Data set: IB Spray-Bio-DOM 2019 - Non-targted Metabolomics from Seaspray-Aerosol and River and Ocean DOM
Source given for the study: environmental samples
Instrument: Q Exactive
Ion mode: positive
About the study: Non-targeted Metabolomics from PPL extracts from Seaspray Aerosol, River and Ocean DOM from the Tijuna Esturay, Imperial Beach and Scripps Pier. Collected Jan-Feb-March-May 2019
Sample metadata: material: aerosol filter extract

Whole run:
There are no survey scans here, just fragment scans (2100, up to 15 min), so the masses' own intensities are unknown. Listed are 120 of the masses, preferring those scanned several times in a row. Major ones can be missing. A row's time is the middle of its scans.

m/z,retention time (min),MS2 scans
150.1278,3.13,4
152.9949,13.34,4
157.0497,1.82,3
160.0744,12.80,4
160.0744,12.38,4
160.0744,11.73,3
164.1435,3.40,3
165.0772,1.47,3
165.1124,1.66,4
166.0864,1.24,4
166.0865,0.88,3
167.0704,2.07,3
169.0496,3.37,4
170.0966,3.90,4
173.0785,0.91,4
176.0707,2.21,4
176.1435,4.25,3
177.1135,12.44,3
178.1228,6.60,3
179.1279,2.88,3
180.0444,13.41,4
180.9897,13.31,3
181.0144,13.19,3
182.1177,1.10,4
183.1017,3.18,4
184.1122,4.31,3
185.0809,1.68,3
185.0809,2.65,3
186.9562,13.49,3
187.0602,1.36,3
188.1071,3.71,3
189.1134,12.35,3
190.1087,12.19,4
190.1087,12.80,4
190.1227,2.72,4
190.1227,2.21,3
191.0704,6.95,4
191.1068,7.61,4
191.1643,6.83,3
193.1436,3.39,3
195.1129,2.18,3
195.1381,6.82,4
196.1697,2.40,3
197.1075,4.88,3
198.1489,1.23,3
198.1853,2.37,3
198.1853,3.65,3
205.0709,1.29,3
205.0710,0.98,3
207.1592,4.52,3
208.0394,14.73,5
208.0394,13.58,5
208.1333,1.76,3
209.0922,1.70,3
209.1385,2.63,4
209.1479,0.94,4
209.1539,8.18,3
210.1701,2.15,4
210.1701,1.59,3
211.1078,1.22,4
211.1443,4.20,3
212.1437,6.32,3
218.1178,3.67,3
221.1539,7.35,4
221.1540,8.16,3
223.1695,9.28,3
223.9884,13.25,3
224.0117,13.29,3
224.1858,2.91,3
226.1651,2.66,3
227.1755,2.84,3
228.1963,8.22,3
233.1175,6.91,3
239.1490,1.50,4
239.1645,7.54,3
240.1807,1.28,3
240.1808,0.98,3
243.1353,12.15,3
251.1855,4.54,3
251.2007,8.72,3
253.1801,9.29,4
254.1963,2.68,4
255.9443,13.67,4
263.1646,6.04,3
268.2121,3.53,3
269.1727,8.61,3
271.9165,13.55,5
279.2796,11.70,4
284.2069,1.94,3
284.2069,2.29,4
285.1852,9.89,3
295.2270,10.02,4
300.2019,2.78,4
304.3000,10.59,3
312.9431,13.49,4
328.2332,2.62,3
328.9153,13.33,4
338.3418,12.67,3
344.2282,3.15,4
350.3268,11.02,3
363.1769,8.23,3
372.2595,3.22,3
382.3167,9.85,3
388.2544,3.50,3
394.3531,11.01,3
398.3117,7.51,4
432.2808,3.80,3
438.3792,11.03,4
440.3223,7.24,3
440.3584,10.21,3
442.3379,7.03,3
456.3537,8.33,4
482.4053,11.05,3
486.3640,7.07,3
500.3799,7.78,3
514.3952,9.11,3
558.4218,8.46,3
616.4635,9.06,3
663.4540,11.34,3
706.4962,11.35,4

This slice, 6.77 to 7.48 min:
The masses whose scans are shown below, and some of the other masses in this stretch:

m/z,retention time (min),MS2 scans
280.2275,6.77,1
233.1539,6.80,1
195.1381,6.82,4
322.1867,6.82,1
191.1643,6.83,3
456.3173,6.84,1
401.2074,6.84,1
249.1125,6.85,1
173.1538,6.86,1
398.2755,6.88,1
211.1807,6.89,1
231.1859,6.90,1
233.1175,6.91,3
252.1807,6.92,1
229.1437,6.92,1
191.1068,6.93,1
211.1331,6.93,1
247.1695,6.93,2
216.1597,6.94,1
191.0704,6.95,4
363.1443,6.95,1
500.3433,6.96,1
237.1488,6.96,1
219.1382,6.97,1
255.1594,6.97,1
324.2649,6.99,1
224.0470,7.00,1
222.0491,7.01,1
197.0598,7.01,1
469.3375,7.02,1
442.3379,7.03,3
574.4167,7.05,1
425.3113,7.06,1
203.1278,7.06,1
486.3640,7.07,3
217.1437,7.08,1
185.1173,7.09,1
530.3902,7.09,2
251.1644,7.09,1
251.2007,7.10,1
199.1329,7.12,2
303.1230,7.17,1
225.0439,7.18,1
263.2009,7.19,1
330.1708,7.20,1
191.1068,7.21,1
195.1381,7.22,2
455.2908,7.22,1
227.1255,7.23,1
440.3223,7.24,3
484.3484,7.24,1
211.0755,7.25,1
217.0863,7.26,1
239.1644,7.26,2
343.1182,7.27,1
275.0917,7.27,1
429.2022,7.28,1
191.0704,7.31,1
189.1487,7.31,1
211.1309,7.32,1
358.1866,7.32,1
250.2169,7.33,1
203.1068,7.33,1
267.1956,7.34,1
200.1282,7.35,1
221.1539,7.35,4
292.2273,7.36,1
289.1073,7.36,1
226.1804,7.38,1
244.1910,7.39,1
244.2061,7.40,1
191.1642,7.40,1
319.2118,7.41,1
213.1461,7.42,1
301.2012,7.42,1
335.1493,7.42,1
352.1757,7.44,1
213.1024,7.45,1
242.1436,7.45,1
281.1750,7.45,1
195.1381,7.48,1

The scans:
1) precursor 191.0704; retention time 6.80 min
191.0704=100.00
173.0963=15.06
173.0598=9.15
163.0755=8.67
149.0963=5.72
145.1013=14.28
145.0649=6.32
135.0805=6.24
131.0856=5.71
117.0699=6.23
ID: Tentative composition C11H11O3+. (p = 0.82).
Peak formulas, by exact mass:
  191.0704 C11H11O3+ precursor
  173.0598 C11H9O2+ (loss of H2O)
  163.0755 C10H11O2+ (loss of CO)
  145.0649 C10H9O+ (loss of CH2O2)
  135.0805 C9H11O+ (loss of C2O2)
  117.0699 C9H9+ (loss of C2H2O3)

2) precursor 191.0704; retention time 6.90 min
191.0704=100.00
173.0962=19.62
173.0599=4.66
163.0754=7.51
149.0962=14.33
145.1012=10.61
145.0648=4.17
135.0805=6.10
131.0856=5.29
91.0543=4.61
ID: Tentative composition C11H11O3+.

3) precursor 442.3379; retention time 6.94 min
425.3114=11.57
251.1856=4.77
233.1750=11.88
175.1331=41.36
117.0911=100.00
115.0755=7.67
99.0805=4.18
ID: Tentatively PPG (7), CC(O)COC(C)COC(C)COC(C)COC(C)COC(C)COC(C)CO (C21H44O8, [M+NH4]+). (p = 0.67). Likely class: Organooxygen compounds.
Possible structures for C21H44O8 [M+NH4]+ (probability):
  PPG (7), CC(O)COC(C)COC(C)COC(C)COC(C)COC(C)COC(C)CO (67%)
  CC(O)COCC(C)OCC(C)OCC(C)OCC(C)OCC(C)OCC(C)O (4%)
  none of these (29%)
Peak formulas, by exact mass:
  425.3114 C21H45O8+ (loss of NH3)
  251.1856 C12H27O5+
  233.1750 C12H25O4+
  175.1331 C9H19O3+
  117.0911 C6H13O2+
  115.0755 C6H11O2+
  99.0805 C6H11O+

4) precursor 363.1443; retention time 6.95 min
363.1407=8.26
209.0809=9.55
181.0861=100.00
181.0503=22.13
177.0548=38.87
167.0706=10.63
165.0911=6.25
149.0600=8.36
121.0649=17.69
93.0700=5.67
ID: Tentatively 1,2-bis(4-hydroxy-3,5-dimethoxyphenyl)propan-1-one, COc1cc(C(=O)C(C)c2cc(OC)c(O)c(OC)c2)cc(OC)c1O (C19H22O7, [M+H]+). (p = 0.60).
Possible structures for C19H22O7 [M+H]+ (probability):
  1,2-bis(4-hydroxy-3,5-dimethoxyphenyl)propan-1-one, COc1cc(C(=O)C(C)c2cc(OC)c(O)c(OC)c2)cc(OC)c1O (60%)
  none of these (40%)
Peak formulas, by exact mass:
  363.1407 C19H23O7+ precursor
  209.0809 C11H13O4+
  181.0861 C10H13O3+
  181.0503 C9H9O4+
  177.0548 C10H9O3+
  167.0706 C9H11O3+
  165.0911 C10H13O2+
  149.0600 C9H9O2+
  121.0649 C8H9O+
  93.0700 C7H9+

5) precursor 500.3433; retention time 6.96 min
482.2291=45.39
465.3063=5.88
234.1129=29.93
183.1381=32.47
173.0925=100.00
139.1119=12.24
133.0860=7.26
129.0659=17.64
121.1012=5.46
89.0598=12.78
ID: The ion is C23H50NO10+. A better scan would help confirm this. Some main peaks are unassigned, so the spectrum may be mixed.

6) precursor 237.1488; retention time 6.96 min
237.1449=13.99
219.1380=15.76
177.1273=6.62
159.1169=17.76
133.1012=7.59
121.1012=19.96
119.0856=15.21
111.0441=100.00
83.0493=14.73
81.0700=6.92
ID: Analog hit: 7-methylidene-10-oxo-4-propan-2-ylundec-5-enoic acid | C=C(C=CC(CCC(=O)O)C(C)C)CCC(C)=O | [M+H]+ | delta -16.0313 | -CH4. 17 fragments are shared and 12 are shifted. So [M+H]+ of C14H20O3. The scaffold is a hypothesis.
Peak formulas, by exact mass:
  219.1380 C14H19O2+ (loss of H2O)
  177.1273 C12H17O+ (loss of C2H4O2)
  159.1169 C12H15+ (loss of C2H6O3)
  133.1012 C10H13+
  119.0856 C9H11+
  111.0441 C6H7O2+
  81.0700 C6H9+

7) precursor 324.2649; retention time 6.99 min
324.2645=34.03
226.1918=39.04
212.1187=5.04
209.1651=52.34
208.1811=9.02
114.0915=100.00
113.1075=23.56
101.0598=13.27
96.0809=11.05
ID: Ion C18H34N3O2+, likely [M+H]+ of C18H33N3O2; structure open. (p = 0.73).
Possible structures for C18H33N3O2 [M+H]+ (probability):
  CCCCCC(=O)NCCCCCC(=O)NCCCCCC#N (in silico) (10%)
  none of these (90%)
Peak formulas, by exact mass:
  324.2645 C18H34N3O2+ precursor
  226.1918 C12H24N3O+ (loss of C6H10O)
  209.1651 C12H21N2O+
  208.1811 C12H22N3+
  114.0915 C6H12NO+
  113.1075 C6H13N2+
  101.0598 C5H9O2+
  96.0809 C6H10N+

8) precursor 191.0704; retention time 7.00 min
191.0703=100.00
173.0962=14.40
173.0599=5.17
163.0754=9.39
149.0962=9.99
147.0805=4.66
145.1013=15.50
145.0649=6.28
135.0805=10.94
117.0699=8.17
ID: The ion is C11H11O3+. (p = 0.99).
Peak formulas, by exact mass:
  191.0703 C11H11O3+ precursor
  173.0599 C11H9O2+ (loss of H2O)
  163.0754 C10H11O2+ (loss of CO)
  147.0805 C10H11O+ (loss of CO2)
  145.0649 C10H9O+ (loss of CH2O2)
  135.0805 C9H11O+ (loss of C2O2)
  117.0699 C9H9+ (loss of C2H2O3)

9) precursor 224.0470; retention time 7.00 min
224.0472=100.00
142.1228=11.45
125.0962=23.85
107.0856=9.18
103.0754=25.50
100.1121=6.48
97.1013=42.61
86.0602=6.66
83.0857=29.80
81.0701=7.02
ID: Fragments with one fitting formula: 107.0856 C8H11+, 86.0602 C4H8NO+, 81.0701 C6H9+. No formula scored well. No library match.

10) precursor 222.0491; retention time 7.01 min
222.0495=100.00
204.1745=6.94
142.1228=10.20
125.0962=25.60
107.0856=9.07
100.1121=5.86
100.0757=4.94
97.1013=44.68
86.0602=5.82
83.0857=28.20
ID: Ion C8H17BrNO+, likely [M+H]+ of C8H16BrNO; structure open. (p = 0.89). Likely class: Fatty Acyls.
Possible structures for C8H16BrNO [M+H]+ (probability):
  8-bromooctanamide, NC(=O)CCCCCCCBr (50%)
  none of these (50%)
Peak formulas, by exact mass:
  222.0495 C8H17BrNO+ precursor
  142.1228 C8H16NO+ (loss of HBr)
  107.0856 C8H11+
  100.1121 C6H14N+
  100.0757 C5H10NO+
  97.1013 C7H13+
  86.0602 C4H8NO+
  83.0857 C6H11+

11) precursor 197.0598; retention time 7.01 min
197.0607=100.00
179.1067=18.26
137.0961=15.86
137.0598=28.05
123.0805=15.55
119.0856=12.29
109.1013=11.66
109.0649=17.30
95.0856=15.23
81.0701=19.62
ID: Tentative composition C13H9O2+.

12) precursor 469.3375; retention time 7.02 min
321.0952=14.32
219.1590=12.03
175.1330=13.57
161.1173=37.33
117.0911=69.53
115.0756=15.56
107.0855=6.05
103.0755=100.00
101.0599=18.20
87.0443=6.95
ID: Ion C23H49O9+, likely [M+H]+ of C23H48O9; structure open. (p = 0.96).
Possible structures for C23H48O9 [M+H]+ (probability):
  CCOCC(O)COC(C)COC(C)COC(C)COC(C)COC(C)COC(C)CO (10%)
  CC(O)COC(C)COC(C)COC(C)COC(C)COC(C)COC(C)COCCO (in silico) (9%)
  CC(CO)OCC(C)OCC(C)OCC(C)OCC(C)OCC(C)OCC(C)OCCO (in silico) (7%)
  none of these (74%)
Peak formulas, by exact mass:
  219.1590 C11H23O4+
  175.1330 C9H19O3+
  161.1173 C8H17O3+
  117.0911 C6H13O2+
  115.0756 C6H11O2+
  107.0855 C8H11+
  103.0755 C5H11O2+
  101.0599 C5H9O2+
  87.0443 C4H7O2+

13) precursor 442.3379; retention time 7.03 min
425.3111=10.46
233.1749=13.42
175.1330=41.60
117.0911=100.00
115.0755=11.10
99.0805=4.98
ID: Tentatively PPG (7), CC(O)COC(C)COC(C)COC(C)COC(C)COC(C)COC(C)CO (C21H44O8, [M+NH4]+). (p = 0.67).
Possible structures for C21H44O8 [M+NH4]+ (probability):
  PPG (7), CC(O)COC(C)COC(C)COC(C)COC(C)COC(C)COC(C)CO (67%)
  CC(O)COCC(C)OCC(C)OCC(C)OCC(C)OCC(C)OCC(C)O (4%)
  none of these (29%)
Peak formulas, by exact mass:
  425.3111 C21H45O8+ (loss of NH3)
  233.1749 C12H25O4+
  175.1330 C9H19O3+
  117.0911 C6H13O2+
  115.0755 C6H11O2+
  99.0805 C6H11O+

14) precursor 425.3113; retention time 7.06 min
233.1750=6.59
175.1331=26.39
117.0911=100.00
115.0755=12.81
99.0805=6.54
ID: Elutes with scan 3, and the two masses fit one molecule, C21H44O8, as [M+NH4]+ there and [M+H]+ here. Tentatively PPG (7), CC(O)COC(C)COC(C)COC(C)COC(C)COC(C)COC(C)CO (C21H44O8, [M+H]+). (p = 0.57).
Possible structures for C21H44O8 [M+H]+ (probability):
  PPG (7), CC(O)COC(C)COC(C)COC(C)COC(C)COC(C)COC(C)CO (57%)
  CC(O)COCC(C)OCC(C)OCC(C)OCC(C)OCC(C)OCC(C)O (7%)
  OCCCOCCCOCCCOCCCOCCCOCCCOCCCO (6%)
  none of these (30%)
Peak formulas, by exact mass:
  233.1750 C12H25O4+
  175.1331 C9H19O3+
  117.0911 C6H13O2+
  115.0755 C6H11O2+
  99.0805 C6H11O+

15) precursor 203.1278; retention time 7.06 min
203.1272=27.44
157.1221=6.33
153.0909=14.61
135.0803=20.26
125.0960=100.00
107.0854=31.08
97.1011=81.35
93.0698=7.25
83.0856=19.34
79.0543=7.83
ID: Tentatively COC(=O)CCCCCCCC(=O)O or a related isomer (C10H18O4, [M+H]+). (p = 0.52).
Possible structures for C10H18O4 [M+H]+ (probability):
  COC(=O)CCCCCCCC(=O)O (39%)
  Sebacic acid, O=C(O)CCCCCCCCC(=O)O (9%)
  none of these (52%)
Peak formulas, by exact mass:
  203.1272 C10H19O4+ precursor
  157.1221 C9H17O2+ (loss of CH2O2)
  153.0909 C9H13O2+
  135.0803 C9H11O+
  125.0960 C8H13O+ (loss of C2H6O3)
  107.0854 C8H11+
  97.1011 C7H13+
  93.0698 C7H9+
  83.0856 C6H11+
  79.0543 C6H7+

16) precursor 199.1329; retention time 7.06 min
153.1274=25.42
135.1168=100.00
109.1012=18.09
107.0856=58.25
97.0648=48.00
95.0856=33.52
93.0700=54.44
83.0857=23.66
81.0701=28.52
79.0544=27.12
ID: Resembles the [M+H-H2O]+ spectrum of 10-Hydroxydecanoic acid (O=C(O)CCCCCCCCCO, m/z 171.1380); the precursor differs by +CO. (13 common, 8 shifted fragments) That gives C11H19O3+. Treat the relationship as a lead only.
Peak formulas, by exact mass:
  153.1274 C10H17O+ (loss of CH2O2)
  135.1168 C10H15+ (loss of CH2O2 + H2O)
  109.1012 C8H13+ (loss of C3H6O3)
  107.0856 C8H11+ (loss of C3H8O3)
  97.0648 C6H9O+
  95.0856 C7H11+
  93.0700 C7H9+
  83.0857 C6H11+
  81.0701 C6H9+
  79.0544 C6H7+

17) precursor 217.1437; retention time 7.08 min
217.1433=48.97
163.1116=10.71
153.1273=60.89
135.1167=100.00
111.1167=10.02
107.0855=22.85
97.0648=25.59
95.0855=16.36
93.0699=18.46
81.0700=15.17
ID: [M+H]+ of C11H20O4, probably Undecanedioic acid, O=C(O)CCCCCCCCCC(=O)O. (p = 0.76).
Possible structures for C11H20O4 [M+H]+ (probability):
  Undecanedioic acid, O=C(O)CCCCCCCCCC(=O)O (76%)
  none of these (24%)
Peak formulas, by exact mass:
  217.1433 C11H21O4+ precursor
  163.1116 C11H15O+ (loss of 3 H2O)
  153.1273 C10H17O+ (loss of CH2O2 + H2O)
  135.1167 C10H15+
  111.1167 C8H15+
  107.0855 C8H11+
  97.0648 C6H9O+
  95.0855 C7H11+
  93.0699 C7H9+
  81.0700 C6H9+

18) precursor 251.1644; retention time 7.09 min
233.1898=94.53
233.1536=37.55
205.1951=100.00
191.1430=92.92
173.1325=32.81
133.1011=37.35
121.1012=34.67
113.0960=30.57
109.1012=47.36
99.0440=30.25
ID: Ion C15H23O3+, likely [M+H]+ of C15H22O3; structure open. (p = 0.75).
Peak formulas, by exact mass:
  233.1536 C15H21O2+ (loss of H2O)
  191.1430 C13H19O+ (loss of C2H4O2)
  173.1325 C13H17+ (loss of C2H6O3)
  133.1011 C10H13+
  113.0960 C7H13O+
  109.1012 C8H13+
  99.0440 C5H7O2+

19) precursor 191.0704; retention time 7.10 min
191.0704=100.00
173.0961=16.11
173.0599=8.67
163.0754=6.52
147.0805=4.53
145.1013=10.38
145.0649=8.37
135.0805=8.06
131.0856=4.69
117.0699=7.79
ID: The ion is C11H11O3+. (p = 0.99).
Peak formulas, by exact mass:
  191.0704 C11H11O3+ precursor
  173.0599 C11H9O2+ (loss of H2O)
  163.0754 C10H11O2+ (loss of CO)
  147.0805 C10H11O+ (loss of CO2)
  145.0649 C10H9O+ (loss of CH2O2)
  135.0805 C9H11O+ (loss of C2O2)
  117.0699 C9H9+ (loss of C2H2O3)

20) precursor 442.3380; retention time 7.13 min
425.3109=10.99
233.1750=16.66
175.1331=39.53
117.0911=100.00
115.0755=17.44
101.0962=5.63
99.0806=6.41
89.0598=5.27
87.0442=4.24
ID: Tentatively PPG (7), CC(O)COC(C)COC(C)COC(C)COC(C)COC(C)COC(C)CO (C21H44O8, [M+NH4]+). (p = 0.66).
Possible structures for C21H44O8 [M+NH4]+ (probability):
  PPG (7), CC(O)COC(C)COC(C)COC(C)COC(C)COC(C)COC(C)CO (66%)
  CC(O)COCC(C)OCC(C)OCC(C)OCC(C)OCC(C)OCC(C)O (4%)
  none of these (30%)
Peak formulas, by exact mass:
  425.3109 C21H45O8+ (loss of NH3)
  233.1750 C12H25O4+
  175.1331 C9H19O3+
  117.0911 C6H13O2+
  115.0755 C6H11O2+
  101.0962 C6H13O+
  99.0806 C6H11O+
  89.0598 C4H9O2+
  87.0442 C4H7O2+

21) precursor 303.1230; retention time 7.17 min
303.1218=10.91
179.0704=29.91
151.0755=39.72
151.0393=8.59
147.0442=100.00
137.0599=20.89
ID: The ion is C17H19O5+. (p = 1.00).
Peak formulas, by exact mass:
  303.1218 C17H19O5+ precursor
  179.0704 C10H11O3+
  151.0755 C9H11O2+
  151.0393 C8H7O3+
  147.0442 C9H7O2+
  137.0599 C8H9O2+

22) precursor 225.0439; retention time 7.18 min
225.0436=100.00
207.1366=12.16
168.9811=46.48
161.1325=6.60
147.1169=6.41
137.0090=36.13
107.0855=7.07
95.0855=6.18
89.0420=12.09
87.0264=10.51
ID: Neutral losses: C4H8 to 168.9811. No formula scored well. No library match.

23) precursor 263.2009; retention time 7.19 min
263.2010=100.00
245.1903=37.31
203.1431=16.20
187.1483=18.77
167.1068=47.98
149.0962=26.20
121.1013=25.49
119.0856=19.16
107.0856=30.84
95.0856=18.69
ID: The ion is C17H27O2+. (p = 0.94).
Peak formulas, by exact mass:
  263.2010 C17H27O2+ precursor
  245.1903 C17H25O+ (loss of H2O)
  203.1431 C14H19O+ (loss of C3H8O)
  187.1483 C14H19+ (loss of C3H8O2)
  167.1068 C10H15O2+ (loss of C7H12)
  149.0962 C10H13O+
  119.0856 C9H11+
  107.0856 C8H11+
  95.0856 C7H11+

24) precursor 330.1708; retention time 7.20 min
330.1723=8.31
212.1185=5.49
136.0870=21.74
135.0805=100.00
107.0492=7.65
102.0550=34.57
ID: Ion C19H24NO4+, likely [M+H]+ of C19H23NO4; structure open. (p = 0.96).
Possible structures for C19H23NO4 [M+H]+ (probability):
  CC(C)(c1ccc(O)cc1)c1ccc(OCC(O)CNC=O)cc1 (in silico) (20%)
  none of these (80%)
Peak formulas, by exact mass:
  330.1723 C19H24NO4+ precursor
  135.0805 C9H11O+
  107.0492 C7H7O+
  102.0550 C4H8NO2+

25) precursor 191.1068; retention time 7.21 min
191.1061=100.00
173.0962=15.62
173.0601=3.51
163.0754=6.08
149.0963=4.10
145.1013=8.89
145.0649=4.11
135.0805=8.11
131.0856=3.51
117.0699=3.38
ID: The ion is C12H15O2+. (p = 0.99).
Peak formulas, by exact mass:
  191.1061 C12H15O2+ precursor
  173.0962 C12H13O+ (loss of H2O)
  163.0754 C10H11O2+ (loss of C2H4)
  149.0963 C10H13O+ (loss of C2H2O)
  145.1013 C11H13+ (loss of CH2O2)
  145.0649 C10H9O+ (loss of C2H6O)
  135.0805 C9H11O+ (loss of C3H4O)
  131.0856 C10H11+ (loss of C2H4O2)
  117.0699 C9H9+ (loss of C3H6O2)

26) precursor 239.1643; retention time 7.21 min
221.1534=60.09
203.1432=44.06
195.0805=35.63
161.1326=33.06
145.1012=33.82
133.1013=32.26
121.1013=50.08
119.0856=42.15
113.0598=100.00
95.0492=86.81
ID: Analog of 7-methylidene-10-oxo-4-propan-2-ylundec-5-enoic acid (C=C(C=CC(CCC(=O)O)C(C)C)CCC(C)=O); mass difference -14.0157, -CH2. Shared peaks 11, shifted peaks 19. That gives C14H22O3 ([M+H]+). The link is tentative.
Peak formulas, by exact mass:
  221.1534 C14H21O2+ (loss of H2O)
  203.1432 C14H19O+ (loss of 2 H2O)
  161.1326 C12H17+ (loss of C2H6O3)
  145.1012 C11H13+
  133.1013 C10H13+
  119.0856 C9H11+
  113.0598 C6H9O2+
  95.0492 C6H7O+

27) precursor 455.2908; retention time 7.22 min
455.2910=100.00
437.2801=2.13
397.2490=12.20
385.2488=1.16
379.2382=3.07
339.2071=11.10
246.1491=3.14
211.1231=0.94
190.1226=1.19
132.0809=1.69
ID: Ion C27H39N2O4+, likely [M+H]+ of C27H38N2O4; structure open. (p = 0.75).
Peak formulas, by exact mass:
  455.2910 C27H39N2O4+ precursor
  437.2801 C27H37N2O3+ (loss of H2O)
  397.2490 C24H33N2O3+ (loss of C3H6O)
  385.2488 C23H33N2O3+ (loss of C4H6O)
  379.2382 C24H31N2O2+ (loss of C3H8O2)
  339.2071 C21H27N2O2+
  246.1491 C15H20NO2+
  211.1231 C14H15N2+
  190.1226 C12H16NO+
  132.0809 C9H10N+

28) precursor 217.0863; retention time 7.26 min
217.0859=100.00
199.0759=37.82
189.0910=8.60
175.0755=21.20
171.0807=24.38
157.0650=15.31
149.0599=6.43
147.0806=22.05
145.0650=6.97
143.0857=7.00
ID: The ion is C13H13O3+. (p = 1.00).
Peak formulas, by exact mass:
  217.0859 C13H13O3+ precursor
  199.0759 C13H11O2+ (loss of H2O)
  189.0910 C12H13O2+ (loss of CO)
  175.0755 C11H11O2+ (loss of C2H2O)
  171.0807 C12H11O+ (loss of CH2O2)
  157.0650 C11H9O+ (loss of C2H4O2)
  149.0599 C9H9O2+ (loss of C4H4O)
  147.0806 C10H11O+ (loss of C3H2O2)
  145.0650 C10H9O+ (loss of C3H4O2)
  143.0857 C11H11+ (loss of C2H2O3)

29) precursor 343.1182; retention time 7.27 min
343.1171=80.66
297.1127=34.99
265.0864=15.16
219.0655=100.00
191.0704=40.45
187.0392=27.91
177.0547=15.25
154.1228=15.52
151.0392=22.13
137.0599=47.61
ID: The ion is C19H19O6+. (p = 1.00).
Peak formulas, by exact mass:
  343.1171 C19H19O6+ precursor
  297.1127 C18H17O4+ (loss of CH2O2)
  265.0864 C17H13O3+ (loss of C2H6O3)
  219.0655 C12H11O4+
  191.0704 C11H11O3+
  187.0392 C11H7O3+
  177.0547 C10H9O3+
  151.0392 C8H7O3+
  137.0599 C8H9O2+

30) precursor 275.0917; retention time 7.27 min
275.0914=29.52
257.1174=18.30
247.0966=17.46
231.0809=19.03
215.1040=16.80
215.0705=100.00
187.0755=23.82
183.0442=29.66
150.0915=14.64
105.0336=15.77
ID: Ion C15H15O5+, likely [M+H]+ of C15H14O5; structure open. (p = 0.85).
Possible structures for C15H14O5 [M+H]+ (probability):
  COc1cc(-c2cc(C=O)cc(OC)c2O)ccc1O (10%)
  none of these (90%)
Peak formulas, by exact mass:
  275.0914 C15H15O5+ precursor
  247.0966 C14H15O4+ (loss of CO)
  215.0705 C13H11O3+ (loss of C2H4O2)
  187.0755 C12H11O2+ (loss of C3H4O3)
  183.0442 C12H7O2+ (loss of C3H8O3)
  105.0336 C7H5O+

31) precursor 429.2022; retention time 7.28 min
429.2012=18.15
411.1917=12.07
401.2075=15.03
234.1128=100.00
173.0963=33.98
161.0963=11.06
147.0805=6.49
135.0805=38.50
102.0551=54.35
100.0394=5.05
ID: Ion C23H29N2O6+, likely [M+H]+ of C23H28N2O6; structure open. (p = 0.83).
Possible structures for C23H28N2O6 [M+H]+ (probability):
  CC(C)(c1ccc(OCC(O)CNC=O)cc1)c1ccc(OCC2CNC(=O)O2)cc1 (in silico) (15%)
  none of these (85%)
Peak formulas, by exact mass:
  429.2012 C23H29N2O6+ precursor
  411.1917 C23H27N2O5+ (loss of H2O)
  401.2075 C22H29N2O5+ (loss of CO)
  234.1128 C13H16NO3+
  173.0963 C12H13O+
  161.0963 C11H13O+
  147.0805 C10H11O+
  135.0805 C9H11O+
  102.0551 C4H8NO2+
  100.0394 C4H6NO2+

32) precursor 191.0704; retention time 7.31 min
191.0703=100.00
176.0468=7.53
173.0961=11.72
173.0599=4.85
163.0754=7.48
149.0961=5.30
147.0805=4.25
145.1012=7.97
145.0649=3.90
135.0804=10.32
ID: Tentative composition C11H11O3+. (p = 0.82).
Peak formulas, by exact mass:
  191.0703 C11H11O3+ precursor
  176.0468 C10H8O3+•
  173.0599 C11H9O2+ (loss of H2O)
  163.0754 C10H11O2+ (loss of CO)
  147.0805 C10H11O+ (loss of CO2)
  145.0649 C10H9O+ (loss of CH2O2)
  135.0804 C9H11O+ (loss of C2O2)

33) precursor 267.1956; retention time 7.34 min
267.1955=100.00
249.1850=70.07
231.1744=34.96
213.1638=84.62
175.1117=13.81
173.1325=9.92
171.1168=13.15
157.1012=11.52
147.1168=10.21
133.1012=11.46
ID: Ion C16H27O3+, likely [M+H]+ of C16H26O3; structure open. (p = 0.95).
Peak formulas, by exact mass:
  267.1955 C16H27O3+ precursor
  249.1850 C16H25O2+ (loss of H2O)
  231.1744 C16H23O+ (loss of 2 H2O)
  213.1638 C16H21+ (loss of 3 H2O)
  173.1325 C13H17+
  171.1168 C13H15+
  147.1168 C11H15+
  133.1012 C10H13+

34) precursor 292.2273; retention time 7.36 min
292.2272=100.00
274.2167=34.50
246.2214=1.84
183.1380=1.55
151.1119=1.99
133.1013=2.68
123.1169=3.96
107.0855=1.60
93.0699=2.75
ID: Ion C18H30NO2+, likely [M+H]+ of C18H29NO2; structure open. (p = 0.91).
Peak formulas, by exact mass:
  292.2272 C18H30NO2+ precursor
  274.2167 C18H28NO+ (loss of H2O)
  246.2214 C17H28N+ (loss of CH2O2)
  183.1380 C11H19O2+
  151.1119 C10H15O+
  133.1013 C10H13+
  123.1169 C9H15+
  107.0855 C8H11+
  93.0699 C7H9+

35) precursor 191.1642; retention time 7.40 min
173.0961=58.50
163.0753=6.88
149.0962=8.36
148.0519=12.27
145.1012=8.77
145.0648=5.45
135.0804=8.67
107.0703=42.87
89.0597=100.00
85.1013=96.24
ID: Ion C10H23O3+, likely [M+H]+ of C10H22O3; structure open. (p = 0.97).
Possible structures for C10H22O3 [M+H]+ (probability):
  2-[2-(Hexyloxy)ethoxy]ethanol, CCCCCCOCCOCCO (29%)
  2-[2-(3-methylpentoxy)ethoxy]ethanol, CCC(C)CCOCCOCCO (4%)
  none of these (67%)
Peak formulas, by exact mass:
  107.0703 C4H11O3+ (loss of C6H12)
  89.0597 C4H9O2+
  85.1013 C6H13+

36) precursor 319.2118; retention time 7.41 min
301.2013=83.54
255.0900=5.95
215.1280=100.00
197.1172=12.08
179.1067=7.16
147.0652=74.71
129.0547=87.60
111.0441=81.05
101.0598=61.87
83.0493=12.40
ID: Ion C16H31O6+, likely [M+H]+ of C16H30O6; structure open. (p = 1.00).
Possible structures for C16H30O6 [M+H]+ (probability):
  bis(3-hydroxy-2,2-dimethylpropyl) hexanedioate, CC(C)(CO)COC(=O)CCCCC(=O)OCC(C)(C)CO (21%)
  bis(5-hydroxypentyl) hexanedioate, O=C(CCCCC(=O)OCCCCCO)OCCCCCO (5%)
  none of these (74%)
Peak formulas, by exact mass:
  301.2013 C16H29O5+ (loss of H2O)
  215.1280 C11H19O4+
  147.0652 C6H11O4+
  129.0547 C6H9O3+
  111.0441 C6H7O2+
  101.0598 C5H9O2+
  83.0493 C5H7O+

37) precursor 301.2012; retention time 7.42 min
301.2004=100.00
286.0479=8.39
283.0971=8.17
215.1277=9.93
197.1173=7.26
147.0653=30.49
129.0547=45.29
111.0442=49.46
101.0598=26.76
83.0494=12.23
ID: Elutes with scan 36, and together they fit one molecule, C16H30O6, as [M+H]+ there and [M+H-H2O]+ here. That would make the ion C16H29O5+.
Peak formulas, by exact mass:
  301.2004 C16H29O5+ precursor
  215.1277 C11H19O4+ (loss of C5H10O)
  197.1173 C11H17O3+
  147.0653 C6H11O4+
  129.0547 C6H9O3+
  111.0442 C6H7O2+
  101.0598 C5H9O2+
  83.0494 C5H7O+

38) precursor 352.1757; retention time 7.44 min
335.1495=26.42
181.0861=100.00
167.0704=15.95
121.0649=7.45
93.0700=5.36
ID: Ion C18H26NO6+, likely [M+NH4]+ of C18H22O6; structure open. (p = 0.97).
Peak formulas, by exact mass:
  335.1495 C18H23O6+ (loss of NH3)
  181.0861 C10H13O3+
  167.0704 C9H11O3+
  121.0649 C8H9O+
  93.0700 C7H9+

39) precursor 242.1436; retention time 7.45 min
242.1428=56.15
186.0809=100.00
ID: Best structure, with high confidence: Terbutryn, CCNc1nc(NC(C)(C)C)nc(SC)n1 (C10H19N5S, [M+H]+). (p = 0.93). Likely class: Triazines.
Possible structures for C10H19N5S [M+H]+ (probability):
  Terbutryn, CCNc1nc(NC(C)(C)C)nc(SC)n1 (93%)
  none of these (7%)
Peak formulas, by exact mass:
  242.1428 C10H20N5S+ precursor
  186.0809 C6H12N5S+ from *Nc1nc(NCC)nc(SC)n1

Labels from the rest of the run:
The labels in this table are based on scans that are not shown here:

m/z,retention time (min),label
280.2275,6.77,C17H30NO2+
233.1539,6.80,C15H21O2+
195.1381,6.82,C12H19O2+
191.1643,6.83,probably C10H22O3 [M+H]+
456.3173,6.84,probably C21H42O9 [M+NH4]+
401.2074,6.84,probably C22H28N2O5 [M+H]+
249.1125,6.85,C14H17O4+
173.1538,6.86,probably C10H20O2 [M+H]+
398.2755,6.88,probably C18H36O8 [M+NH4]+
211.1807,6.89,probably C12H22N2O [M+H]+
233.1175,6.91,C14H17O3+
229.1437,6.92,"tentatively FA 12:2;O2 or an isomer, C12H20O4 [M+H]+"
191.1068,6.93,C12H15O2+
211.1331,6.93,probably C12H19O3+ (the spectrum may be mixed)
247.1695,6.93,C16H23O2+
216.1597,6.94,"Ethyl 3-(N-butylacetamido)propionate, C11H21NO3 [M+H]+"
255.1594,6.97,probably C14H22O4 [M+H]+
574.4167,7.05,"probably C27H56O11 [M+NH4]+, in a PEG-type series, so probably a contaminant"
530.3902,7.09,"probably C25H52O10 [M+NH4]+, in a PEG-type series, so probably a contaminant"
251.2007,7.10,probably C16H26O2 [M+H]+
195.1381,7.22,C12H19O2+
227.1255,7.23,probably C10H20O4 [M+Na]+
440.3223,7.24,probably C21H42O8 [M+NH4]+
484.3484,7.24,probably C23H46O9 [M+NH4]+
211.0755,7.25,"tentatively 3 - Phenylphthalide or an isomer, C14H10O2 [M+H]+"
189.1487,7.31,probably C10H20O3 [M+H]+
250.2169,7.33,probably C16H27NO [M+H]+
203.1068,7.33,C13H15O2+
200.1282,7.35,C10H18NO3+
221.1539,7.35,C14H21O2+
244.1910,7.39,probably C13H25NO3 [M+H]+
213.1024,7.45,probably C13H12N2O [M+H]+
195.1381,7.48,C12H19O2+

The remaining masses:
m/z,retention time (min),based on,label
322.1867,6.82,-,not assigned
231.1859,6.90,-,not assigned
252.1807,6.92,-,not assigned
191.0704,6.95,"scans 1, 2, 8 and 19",tentatively C11H11O3+
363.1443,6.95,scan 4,"tentatively 1,2-bis(4-hydroxy-3,5-dimethoxyphenyl)propan-1-one, C19H22O7 [M+H]+"
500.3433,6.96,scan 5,probably C23H50NO10+ (the spectrum may be mixed)
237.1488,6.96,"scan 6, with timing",probably [M+H-H2O]+ of the molecule that gives 255.1594 (C14H22O4)
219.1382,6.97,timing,probably [M+H-2H2O]+ of the molecule that gives 255.1594 (C14H22O4)
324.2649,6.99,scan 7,probably C18H33N3O2 [M+H]+
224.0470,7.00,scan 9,not assigned
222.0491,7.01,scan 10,probably C8H16BrNO [M+H]+
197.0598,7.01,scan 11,tentatively C13H9O2+
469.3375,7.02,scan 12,probably C23H48O9 [M+H]+
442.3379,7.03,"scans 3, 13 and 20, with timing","probably [M+NH4]+ of the molecule that gives 425.3113 (tentatively PPG (7)), usually a lab contaminant"
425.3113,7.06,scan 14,"tentatively PPG (7), C21H44O8 [M+H]+, usually a lab contaminant"
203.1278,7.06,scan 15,"tentatively COC(=O)CCCCCCCC(=O)O or an isomer, C10H18O4 [M+H]+"
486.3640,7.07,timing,probably [M+NH4]+ of the molecule that gives 469.3375 (C23H48O9)
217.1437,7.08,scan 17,"likely Undecanedioic acid, C11H20O4 [M+H]+"
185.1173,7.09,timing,probably [M+H-H2O]+ of the molecule that gives 203.1278 (tentatively COC(=O)CCCCCCCC(=O)O or an isomer)
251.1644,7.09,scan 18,probably C15H22O3 [M+H]+
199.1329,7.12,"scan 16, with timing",probably [M+H-H2O]+ of the molecule that gives 217.1437 (likely Undecanedioic acid)
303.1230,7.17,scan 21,C17H19O5+
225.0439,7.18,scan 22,not assigned
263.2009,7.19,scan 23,C17H27O2+
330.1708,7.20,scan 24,probably C19H23NO4 [M+H]+
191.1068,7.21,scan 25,C12H15O2+
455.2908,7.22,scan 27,probably C27H38N2O4 [M+H]+
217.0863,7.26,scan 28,C13H13O3+
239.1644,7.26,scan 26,probably C14H22O3 [M+H]+
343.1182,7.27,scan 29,C19H19O6+
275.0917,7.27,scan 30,probably C15H14O5 [M+H]+
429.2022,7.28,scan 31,probably C23H28N2O6 [M+H]+
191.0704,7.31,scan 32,tentatively C11H11O3+
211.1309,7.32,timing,probably [M+Na]+ of the molecule that gives 189.1487 (C10H20O3)
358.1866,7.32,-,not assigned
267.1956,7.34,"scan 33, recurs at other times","probably C16H26O3 [M+H]+ (perhaps background, or a peak's tail)"
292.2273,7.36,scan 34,probably C18H29NO2 [M+H]+
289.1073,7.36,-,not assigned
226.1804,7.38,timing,probably [M+H-H2O]+ of the molecule that gives 244.1910 (C13H25NO3)
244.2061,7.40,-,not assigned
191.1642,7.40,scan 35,probably C10H22O3 [M+H]+
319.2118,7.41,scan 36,probably C16H30O6 [M+H]+
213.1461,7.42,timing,probably [M+Na]+ of the molecule that gives 191.1642 (C10H22O3)
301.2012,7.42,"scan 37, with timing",probably [M+H-H2O]+ of the molecule that gives 319.2118 (C16H30O6)
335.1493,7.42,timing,probably [M+H]+ of the molecule that gives 352.1757 (C18H22O6)
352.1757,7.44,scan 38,probably C18H22O6 [M+NH4]+
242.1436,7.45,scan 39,"Terbutryn, C10H19N5S [M+H]+"
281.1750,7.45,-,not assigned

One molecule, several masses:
- At 6.97 min, 3 masses probably come from one molecule, C14H22O4: 255.1594 [M+H]+, 237.1488 [M+H-H2O]+ and 219.1382 [M+H-2H2O]+.
- At 7.02 min, 2 masses probably come from one molecule, C23H48O9: 469.3375 [M+H]+ and 486.3640 [M+NH4]+.
- At 7.06 min, 2 masses probably come from one molecule, tentatively PPG (7) (C21H44O8), usually a lab contaminant: 425.3113 [M+H]+ and 442.3379 [M+NH4]+.
- At 7.06 min, 2 masses probably come from one molecule, tentatively COC(=O)CCCCCCCC(=O)O or an isomer (C10H18O4): 203.1278 [M+H]+ and 185.1173 [M+H-H2O]+.
- At 7.08 min, 2 masses probably come from one molecule, likely Undecanedioic acid (C11H20O4): 217.1437 [M+H]+ and 199.1329 [M+H-H2O]+.
- At 7.31 min, 2 masses probably come from one molecule, C10H20O3: 189.1487 [M+H]+ and 211.1309 [M+Na]+.
- At 7.39 min, 2 masses probably come from one molecule, C13H25NO3: 244.1910 [M+H]+ and 226.1804 [M+H-H2O]+.
- At 7.40 min, 2 masses probably come from one molecule, C10H22O3: 191.1642 [M+H]+ and 213.1461 [M+Na]+.
- At 7.41 min, 2 masses probably come from one molecule, C16H30O6: 319.2118 [M+H]+ and 301.2012 [M+H-H2O]+.
- At 7.44 min, 2 masses probably come from one molecule, C18H22O6: 352.1757 [M+NH4]+ and 335.1493 [M+H]+.